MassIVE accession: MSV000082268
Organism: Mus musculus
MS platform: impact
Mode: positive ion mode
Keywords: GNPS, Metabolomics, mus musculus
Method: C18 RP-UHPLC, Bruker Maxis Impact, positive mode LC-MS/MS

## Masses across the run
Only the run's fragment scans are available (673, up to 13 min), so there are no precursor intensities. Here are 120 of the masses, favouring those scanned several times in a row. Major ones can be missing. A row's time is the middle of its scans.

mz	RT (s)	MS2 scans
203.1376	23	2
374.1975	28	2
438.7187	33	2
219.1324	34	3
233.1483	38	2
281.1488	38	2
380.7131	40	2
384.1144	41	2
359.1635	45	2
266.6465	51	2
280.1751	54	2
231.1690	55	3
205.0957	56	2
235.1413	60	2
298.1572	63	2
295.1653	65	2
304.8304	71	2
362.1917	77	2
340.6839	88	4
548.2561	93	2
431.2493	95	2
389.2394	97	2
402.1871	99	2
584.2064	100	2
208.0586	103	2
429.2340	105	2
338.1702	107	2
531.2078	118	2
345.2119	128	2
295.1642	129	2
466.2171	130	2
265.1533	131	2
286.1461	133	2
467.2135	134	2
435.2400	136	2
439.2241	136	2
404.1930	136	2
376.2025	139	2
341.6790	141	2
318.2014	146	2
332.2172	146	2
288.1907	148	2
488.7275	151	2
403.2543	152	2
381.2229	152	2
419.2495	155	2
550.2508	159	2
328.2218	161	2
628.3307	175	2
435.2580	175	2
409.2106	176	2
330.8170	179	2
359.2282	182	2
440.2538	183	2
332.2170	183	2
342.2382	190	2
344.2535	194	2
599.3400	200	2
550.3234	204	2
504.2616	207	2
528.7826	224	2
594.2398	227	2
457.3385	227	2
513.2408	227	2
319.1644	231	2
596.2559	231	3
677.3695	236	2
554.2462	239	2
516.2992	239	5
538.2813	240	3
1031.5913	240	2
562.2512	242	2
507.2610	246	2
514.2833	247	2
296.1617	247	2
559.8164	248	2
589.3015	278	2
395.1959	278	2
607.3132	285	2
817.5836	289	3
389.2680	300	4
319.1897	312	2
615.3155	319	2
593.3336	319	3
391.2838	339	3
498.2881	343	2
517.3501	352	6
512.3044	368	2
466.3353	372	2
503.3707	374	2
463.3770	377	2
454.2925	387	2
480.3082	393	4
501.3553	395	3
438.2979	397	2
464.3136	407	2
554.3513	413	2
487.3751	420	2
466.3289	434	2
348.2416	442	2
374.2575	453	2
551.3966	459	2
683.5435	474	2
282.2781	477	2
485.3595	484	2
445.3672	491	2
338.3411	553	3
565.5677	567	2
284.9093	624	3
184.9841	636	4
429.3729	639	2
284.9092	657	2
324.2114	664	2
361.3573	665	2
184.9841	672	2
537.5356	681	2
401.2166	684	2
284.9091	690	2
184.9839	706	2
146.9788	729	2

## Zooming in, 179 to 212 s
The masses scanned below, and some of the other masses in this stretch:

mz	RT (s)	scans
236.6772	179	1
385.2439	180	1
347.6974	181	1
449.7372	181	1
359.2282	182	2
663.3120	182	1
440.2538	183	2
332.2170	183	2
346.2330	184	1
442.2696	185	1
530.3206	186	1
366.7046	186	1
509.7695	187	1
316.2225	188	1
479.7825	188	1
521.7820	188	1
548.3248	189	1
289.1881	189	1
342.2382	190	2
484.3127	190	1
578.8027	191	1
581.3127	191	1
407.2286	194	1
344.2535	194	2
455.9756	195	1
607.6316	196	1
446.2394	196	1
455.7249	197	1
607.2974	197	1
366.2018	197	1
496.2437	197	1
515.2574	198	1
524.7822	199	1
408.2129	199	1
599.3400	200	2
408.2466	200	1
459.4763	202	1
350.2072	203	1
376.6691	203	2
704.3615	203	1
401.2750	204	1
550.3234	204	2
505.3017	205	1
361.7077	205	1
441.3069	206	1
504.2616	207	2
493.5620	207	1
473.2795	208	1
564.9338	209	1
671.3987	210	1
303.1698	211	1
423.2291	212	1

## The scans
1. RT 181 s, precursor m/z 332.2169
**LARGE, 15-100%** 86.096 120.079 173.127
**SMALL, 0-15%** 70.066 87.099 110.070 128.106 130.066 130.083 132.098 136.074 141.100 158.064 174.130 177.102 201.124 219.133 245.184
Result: C15H30N3O5+; most likely C15H29N3O5 as [M+H]+. No structure assigned. Estimated probability 0.94. Likely class: Carboxylic acids and derivatives.
Annotated peaks: 219.133 C9H19N2O4+; 173.127 C8H17N2O2+; 128.106 C7H14NO+; 110.070 C5H8N3+; 86.096 C5H12N+; 70.066 C4H8N+
Structure candidates for C15H29N3O5 [M+H]+, most likely first: 16% Ser-Ile-Ile, CCC(C)C(NC(=O)C(NC(=O)C(N)CO)C(C)CC)C(=O)O; 10% Ser-Ile-Leu, CCC(C)C(NC(=O)C(N)CO)C(=O)NC(CC(C)C)C(=O)O; 4% Ser-Leu-Leu, CC(C)CC(NC(=O)C(CC(C)C)NC(=O)C(N)CO)C(=O)O; 4% Ser-Leu-Ile, CCC(C)C(NC(=O)C(CC(C)C)NC(=O)C(N)CO)C(=O)O; 66% not listed

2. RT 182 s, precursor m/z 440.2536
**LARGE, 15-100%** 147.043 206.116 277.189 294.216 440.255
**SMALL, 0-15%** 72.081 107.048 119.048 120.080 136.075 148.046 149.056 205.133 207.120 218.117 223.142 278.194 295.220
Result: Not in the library, but it fragments like Dicoumaroyl Spermidine (O=C(C=Cc1ccc(O)cc1)NCCCCNCCCNC(=O)C=Cc1ccc(O)cc1) offset by +2.0157 = +H2. Ion C25H34N3O4+, neutral C25H33N3O4. Suggests two more hydrogens (a reduced form). The scaffold is a hypothesis.
Annotated peaks: 440.255 C25H34N3O4+ precursor; 294.216 C16H28N3O2+; 277.189 C16H25N2O2+; 223.142 C12H19N2O2+; 206.116 C12H16NO2+; 205.133 C12H17N2O+; 147.043 C9H7O2+; 119.048 C8H7O+; 72.081 C4H10N+

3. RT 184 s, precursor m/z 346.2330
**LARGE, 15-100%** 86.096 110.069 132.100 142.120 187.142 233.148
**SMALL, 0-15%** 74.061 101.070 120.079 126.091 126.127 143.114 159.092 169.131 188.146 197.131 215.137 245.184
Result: C16H32N3O5+; most likely C16H31N3O5 as [M+H]+. No structure assigned. Estimated probability 0.96. Likely class: Polypeptides.
Annotated peaks: 245.184 C12H25N2O3+; 233.148 C10H21N2O4+; 215.137 C10H19N2O3+; 187.142 C9H19N2O2+; 132.100 C6H14NO2+; 126.127 C8H16N+; 126.091 C7H12NO+; 110.069 C5H8N3+; 101.070 C4H9N2O+; 86.096 C5H12N+
Structure candidates for C16H31N3O5 [M+H]+, most likely first: 10% Thr-Ile-Leu, CCC(C)C(NC(=O)C(N)C(C)O)C(=O)NC(CC(C)C)C(=O)O; 8% Thr-Ile-Ile, CCC(C)C(NC(=O)C(NC(=O)C(N)C(C)O)C(C)CC)C(=O)O; 5% Thr-Leu-Ile, CCC(C)C(NC(=O)C(CC(C)C)NC(=O)C(N)C(C)O)C(=O)O; 4% Thr-Leu-Leu, CC(C)CC(NC(=O)C(CC(C)C)NC(=O)C(N)C(C)O)C(=O)O; 73% not listed

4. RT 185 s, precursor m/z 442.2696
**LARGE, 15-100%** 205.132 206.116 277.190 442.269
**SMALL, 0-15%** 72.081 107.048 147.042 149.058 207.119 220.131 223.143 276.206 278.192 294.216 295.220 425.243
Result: C25H36N3O4+; most likely C25H35N3O4 as [M+H]+. No structure assigned. Estimated probability 0.88. Likely class: Phenols.
Annotated peaks: 442.269 C25H36N3O4+ precursor; 425.243 C25H33N2O4+; 294.216 C16H28N3O2+; 277.190 C16H25N2O2+; 276.206 C16H26N3O+; 223.143 C12H19N2O2+; 220.131 C13H18NO2+; 206.116 C12H16NO2+; 205.132 C12H17N2O+; 149.058 C9H9O2+; 147.042 C9H7O2+; 107.048 C7H7O+
Structure candidates for C25H35N3O4 [M+H]+, most likely first: 11% NCCCCN(CCCNC(=O)CCc1ccc(O)cc1)C(=O)CCc1ccc(O)cc1 (in silico); 5% O=C(CCc1ccc(O)cc1)NCCCCNCCCNC(=O)CCc1ccc(O)cc1 (in silico); 84% not listed

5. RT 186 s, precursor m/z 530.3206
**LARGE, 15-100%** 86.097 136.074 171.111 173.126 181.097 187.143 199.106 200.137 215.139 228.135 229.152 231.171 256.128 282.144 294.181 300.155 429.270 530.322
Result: Fragments with one fitting formula: 86.097 C5H12N+. Often a marker: 86.097 (leucine or isoleucine immonium); isomers are possible. No formula scored well. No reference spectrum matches.

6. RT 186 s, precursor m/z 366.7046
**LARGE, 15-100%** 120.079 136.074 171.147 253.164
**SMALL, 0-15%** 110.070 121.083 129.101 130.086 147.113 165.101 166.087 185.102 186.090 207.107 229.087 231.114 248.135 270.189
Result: Fragments with one fitting formula: 130.086 C6H12NO2+. No formula scored well. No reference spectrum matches.

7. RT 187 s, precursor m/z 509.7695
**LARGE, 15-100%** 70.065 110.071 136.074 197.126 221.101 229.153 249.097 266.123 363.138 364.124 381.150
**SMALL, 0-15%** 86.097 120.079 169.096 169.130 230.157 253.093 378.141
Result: Fragments with one fitting formula: 86.097 C5H12N+, 70.065 C4H8N+. Often a marker: 70.065 (proline immonium); isomers are possible. No formula scored well. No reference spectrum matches.

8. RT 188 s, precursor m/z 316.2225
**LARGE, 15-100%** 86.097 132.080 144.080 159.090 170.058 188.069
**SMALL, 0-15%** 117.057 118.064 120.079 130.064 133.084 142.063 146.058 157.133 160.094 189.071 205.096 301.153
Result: C15H30N3O4+; most likely C15H29N3O4 as [M+H]+. No structure assigned. Estimated probability 0.71.
Annotated peaks: 170.058 C11H8NO+; 159.090 C10H11N2+; 157.133 C8H17N2O+; 146.058 C9H8NO+; 144.080 C10H10N+; 142.063 C10H8N+; 132.080 C9H10N+; 130.064 C9H8N+; 86.097 C5H12N+

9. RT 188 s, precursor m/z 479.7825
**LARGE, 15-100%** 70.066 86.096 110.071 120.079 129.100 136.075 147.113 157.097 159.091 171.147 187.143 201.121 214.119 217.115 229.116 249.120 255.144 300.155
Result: Fragments with one fitting formula: 86.096 C5H12N+. Often a marker: 86.096 (leucine or isoleucine immonium); isomers are possible. No formula scored well. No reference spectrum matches.

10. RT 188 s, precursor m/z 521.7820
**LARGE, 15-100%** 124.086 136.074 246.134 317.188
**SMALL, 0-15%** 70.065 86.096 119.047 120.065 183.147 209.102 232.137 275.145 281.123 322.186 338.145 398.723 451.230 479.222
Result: Fragments with one fitting formula: 120.065 C4H10NO3+, 86.096 C5H12N+, 70.065 C4H8N+. No formula scored well. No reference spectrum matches.

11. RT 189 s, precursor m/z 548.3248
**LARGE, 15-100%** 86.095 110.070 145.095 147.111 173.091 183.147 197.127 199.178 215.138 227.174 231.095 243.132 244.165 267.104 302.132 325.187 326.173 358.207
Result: Fragments with one fitting formula: 147.111 C6H15N2O2+, 145.095 C6H13N2O2+, 86.095 C5H12N+. Often a marker: 86.095 (leucine or isoleucine immonium); isomers are possible. No formula scored well. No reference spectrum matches.

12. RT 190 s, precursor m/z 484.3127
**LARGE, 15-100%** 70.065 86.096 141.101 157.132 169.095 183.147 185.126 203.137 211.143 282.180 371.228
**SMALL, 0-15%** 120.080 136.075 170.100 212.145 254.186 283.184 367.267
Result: C23H42N5O6+; most likely C23H41N5O6 as [M+H]+. No structure assigned. Estimated probability 0.97. Likely class: Polypeptides.
Annotated peaks: 367.267 C19H35N4O3+; 211.143 C11H19N2O2+; 203.137 C9H19N2O3+; 183.147 C10H19N2O+; 169.095 C8H13N2O2+; 157.132 C8H17N2O+; 141.101 C7H13N2O+; 136.075 C8H10NO+; 86.096 C5H12N+; 70.065 C4H8N+

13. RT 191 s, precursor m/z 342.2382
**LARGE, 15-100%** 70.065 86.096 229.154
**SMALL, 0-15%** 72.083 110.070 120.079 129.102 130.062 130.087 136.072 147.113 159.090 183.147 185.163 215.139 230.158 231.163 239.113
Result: [M+H]+ of C17H31N3O4. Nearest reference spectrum diprotin A, CCC(C)C(N)C(=O)N1CCCC1C(=O)NC(C(=O)O)C(C)CC; the fit is partial, so an isomer is as likely. (Organic acids and derivatives > Carboxylic acids and derivatives).
Annotated peaks: 229.154 C11H21N2O3+; 183.147 C10H19N2O+; 129.102 C6H13N2O+; 86.096 C5H12N+; 70.065 C4H8N+

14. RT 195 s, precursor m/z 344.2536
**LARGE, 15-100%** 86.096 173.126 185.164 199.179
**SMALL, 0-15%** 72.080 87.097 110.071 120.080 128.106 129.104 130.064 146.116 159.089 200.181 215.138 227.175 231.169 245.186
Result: C17H34N3O4+; most likely C17H33N3O4 as [M+H]+. No structure assigned. Estimated probability 0.98.
Annotated peaks: 231.169 C11H23N2O3+; 215.138 C10H19N2O3+; 199.179 C11H23N2O+; 185.164 C10H21N2O+; 173.126 C8H17N2O2+; 146.116 C7H16NO2+; 130.064 C9H8N+; 128.106 C7H14NO+; 86.096 C5H12N+; 72.080 C4H10N+

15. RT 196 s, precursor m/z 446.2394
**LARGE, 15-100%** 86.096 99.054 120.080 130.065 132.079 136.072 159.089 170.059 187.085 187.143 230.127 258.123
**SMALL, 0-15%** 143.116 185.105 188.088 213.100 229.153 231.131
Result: C22H32N5O5+; most likely C22H31N5O5 as [M+H]+. No structure assigned. Estimated probability 0.99. Likely class: Polypeptides.
Annotated peaks: 230.127 C13H16N3O+; 229.153 C11H21N2O3+; 213.100 C13H13N2O+; 187.143 C9H19N2O2+; 187.085 C11H11N2O+; 185.105 C12H13N2+; 170.059 C11H8NO+; 159.089 C10H11N2+; 143.116 C7H15N2O+; 132.079 C9H10N+; 130.065 C9H8N+; 99.054 C4H7N2O+; 86.096 C5H12N+
Structure candidates for C22H31N5O5 [M+H]+, most likely first: 21% CC(N)C(=O)NC(Cc1c[nH]c2ccccc12)C(=O)NC(C)C(=O)NC(C(=O)O)C(C)C (in silico); 79% not listed

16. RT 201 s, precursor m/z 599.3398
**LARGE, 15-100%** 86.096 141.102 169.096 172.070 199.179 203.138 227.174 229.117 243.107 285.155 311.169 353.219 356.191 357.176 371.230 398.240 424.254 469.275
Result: C27H47N6O9+; most likely C27H46N6O9 as [M+H]+. No structure assigned. Estimated probability 0.92. Likely class: Polypeptides. A better scan would help confirm this.
Annotated peaks: 371.230 C22H31N2O3+; 357.176 C15H25N4O6+; 353.219 C19H31NO5+•; 285.155 C12H21N4O4+; 227.174 C12H23N2O2+; 203.138 C9H19N2O3+; 199.179 C11H23N2O+; 172.070 C6H10N3O3+; 169.096 C8H13N2O2+; 141.102 C7H13N2O+; 86.096 C5H12N+

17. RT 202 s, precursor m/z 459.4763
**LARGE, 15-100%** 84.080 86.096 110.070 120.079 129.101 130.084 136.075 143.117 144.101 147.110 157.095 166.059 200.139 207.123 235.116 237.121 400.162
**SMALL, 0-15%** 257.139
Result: Fragments with one fitting formula: 86.096 C5H12N+, 84.080 C5H10N+. Often a marker: 86.096 (leucine or isoleucine immonium), 84.080 (lysine or pipecolate immonium); isomers are possible. No formula scored well. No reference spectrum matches.

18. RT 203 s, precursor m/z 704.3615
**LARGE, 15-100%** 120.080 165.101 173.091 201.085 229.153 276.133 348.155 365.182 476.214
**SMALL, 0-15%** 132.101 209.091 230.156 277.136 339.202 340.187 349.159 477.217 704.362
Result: C33H50N7O10+; most likely C33H49N7O10 as [M+H]+. No structure assigned. Estimated probability 0.97. Likely class: Polypeptides.
Annotated peaks: 704.362 C33H50N7O10+ precursor; 365.182 C22H25N2O3+; 276.133 C14H18N3O3+; 229.153 C11H21N2O3+; 209.091 C10H13N2O3+; 173.091 C7H13N2O3+; 165.101 C9H13N2O+; 132.101 C6H14NO2+

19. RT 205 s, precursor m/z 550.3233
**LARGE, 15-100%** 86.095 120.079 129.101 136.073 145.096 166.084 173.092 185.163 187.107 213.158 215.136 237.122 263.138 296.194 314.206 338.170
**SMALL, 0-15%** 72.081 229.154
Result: C27H44N5O7+; most likely C27H43N5O7 as [M+H]+. No structure assigned. Estimated probability 0.97. Likely class: Carboxylic acids and derivatives.
Annotated peaks: 314.206 C15H28N3O4+; 296.194 C15H26N3O3+; 263.138 C14H19N2O3+; 237.122 C12H17N2O3+; 229.154 C11H21N2O3+; 215.136 C10H19N2O3+; 213.158 C11H21N2O2+; 187.107 C8H15N2O3+; 185.163 C10H21N2O+; 173.092 C7H13N2O3+; 166.084 C9H12NO2+; 145.096 C6H13N2O2+; 136.073 C6H8N4+•; 129.101 C6H13N2O+; 86.095 C5H12N+; 72.081 C4H10N+
Structure candidates for C27H43N5O7 [M+H]+, most likely first: 14% CC(C)CC(NC(=O)C(N)C(C)C)C(=O)NC(C(=O)NC(C)C(=O)NC(Cc1ccccc1)C(=O)O)C(C)O (in silico); 86% not listed

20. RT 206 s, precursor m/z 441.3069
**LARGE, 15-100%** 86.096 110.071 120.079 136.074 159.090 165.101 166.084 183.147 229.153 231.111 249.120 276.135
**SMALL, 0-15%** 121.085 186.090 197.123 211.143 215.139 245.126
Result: C22H41N4O5+; most likely C22H40N4O5 as [M+H]+. No structure assigned. Estimated probability 0.92.
Annotated peaks: 231.111 C13H15N2O2+; 229.153 C11H21N2O3+; 215.139 C10H19N2O3+; 211.143 C11H19N2O2+; 197.123 C5H17N4O4+; 186.090 C12H12NO+; 183.147 C10H19N2O+; 165.101 C9H13N2O+; 159.090 C10H11N2+; 136.074 C8H10NO+; 110.071 C5H8N3+; 86.096 C5H12N+

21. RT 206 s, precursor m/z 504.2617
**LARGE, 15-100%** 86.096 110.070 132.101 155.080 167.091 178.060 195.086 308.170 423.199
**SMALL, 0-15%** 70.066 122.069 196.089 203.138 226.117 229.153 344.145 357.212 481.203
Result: Fragments with one fitting formula: 86.096 C5H12N+, 70.066 C4H8N+. Often a marker: 86.096 (leucine or isoleucine immonium); isomers are possible. No formula scored well. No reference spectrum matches.

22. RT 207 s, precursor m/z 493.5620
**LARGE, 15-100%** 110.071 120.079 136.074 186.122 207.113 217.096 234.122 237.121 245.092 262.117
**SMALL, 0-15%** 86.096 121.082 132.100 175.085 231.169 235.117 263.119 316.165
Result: Fragments with one fitting formula: 86.096 C5H12N+. No formula scored well. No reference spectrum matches.

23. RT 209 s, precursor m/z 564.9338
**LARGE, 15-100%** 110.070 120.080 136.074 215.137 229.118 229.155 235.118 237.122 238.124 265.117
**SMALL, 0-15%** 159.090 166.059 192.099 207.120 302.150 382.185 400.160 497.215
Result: Fragments with one fitting formula: 159.090 C10H11N2+. No formula scored well. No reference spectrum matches.

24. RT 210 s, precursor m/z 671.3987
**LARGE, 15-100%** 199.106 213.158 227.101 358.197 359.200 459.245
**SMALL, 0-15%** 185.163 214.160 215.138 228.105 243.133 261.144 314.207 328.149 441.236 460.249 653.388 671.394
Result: C31H55N6O10+; most likely C31H54N6O10 as [M+H]+. No structure assigned. Estimated probability 0.94.
Annotated peaks: 671.394 C31H55N6O10+ precursor; 459.245 C22H37NO9+•; 215.138 C10H19N2O3+; 213.158 C11H21N2O2+; 199.106 C9H15N2O3+; 185.163 C10H21N2O+

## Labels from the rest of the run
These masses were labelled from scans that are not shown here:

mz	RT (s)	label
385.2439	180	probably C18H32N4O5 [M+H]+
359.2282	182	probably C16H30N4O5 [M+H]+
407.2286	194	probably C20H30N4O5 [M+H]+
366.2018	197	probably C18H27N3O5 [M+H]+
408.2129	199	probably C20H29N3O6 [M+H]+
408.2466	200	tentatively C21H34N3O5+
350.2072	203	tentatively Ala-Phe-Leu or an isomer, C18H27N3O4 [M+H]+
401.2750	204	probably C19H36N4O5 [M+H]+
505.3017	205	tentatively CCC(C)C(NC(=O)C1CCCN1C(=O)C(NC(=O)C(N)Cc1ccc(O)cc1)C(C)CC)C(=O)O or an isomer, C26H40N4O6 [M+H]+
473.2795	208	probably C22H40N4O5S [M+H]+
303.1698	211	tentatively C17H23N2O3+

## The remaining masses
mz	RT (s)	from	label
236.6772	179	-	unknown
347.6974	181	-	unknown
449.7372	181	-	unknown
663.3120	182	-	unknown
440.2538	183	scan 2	C25H34N3O4+
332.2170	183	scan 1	probably C15H29N3O5 [M+H]+
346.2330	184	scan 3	probably C16H31N3O5 [M+H]+
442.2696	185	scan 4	probably C25H35N3O4 [M+H]+
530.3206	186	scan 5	unknown
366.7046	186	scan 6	unknown
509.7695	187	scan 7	unknown
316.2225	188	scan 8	probably C15H29N3O4 [M+H]+
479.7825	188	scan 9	unknown
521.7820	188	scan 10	unknown
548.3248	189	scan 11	unknown
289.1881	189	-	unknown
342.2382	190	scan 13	tentatively diprotin A or an isomer, C17H31N3O4 [M+H]+
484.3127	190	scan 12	probably C23H41N5O6 [M+H]+
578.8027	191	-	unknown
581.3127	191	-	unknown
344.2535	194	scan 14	probably C17H33N3O4 [M+H]+
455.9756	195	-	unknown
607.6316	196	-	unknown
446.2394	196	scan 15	probably C22H31N5O5 [M+H]+
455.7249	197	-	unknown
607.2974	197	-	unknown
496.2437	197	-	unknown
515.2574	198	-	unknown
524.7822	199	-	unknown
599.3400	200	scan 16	probably C27H46N6O9 [M+H]+
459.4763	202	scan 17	unknown
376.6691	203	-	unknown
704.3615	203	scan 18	probably C33H49N7O10 [M+H]+
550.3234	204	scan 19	probably C27H43N5O7 [M+H]+
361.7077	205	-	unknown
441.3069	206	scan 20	probably C22H40N4O5 [M+H]+
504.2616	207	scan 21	unknown
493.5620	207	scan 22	unknown
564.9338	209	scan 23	unknown
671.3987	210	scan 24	probably C31H54N6O10 [M+H]+
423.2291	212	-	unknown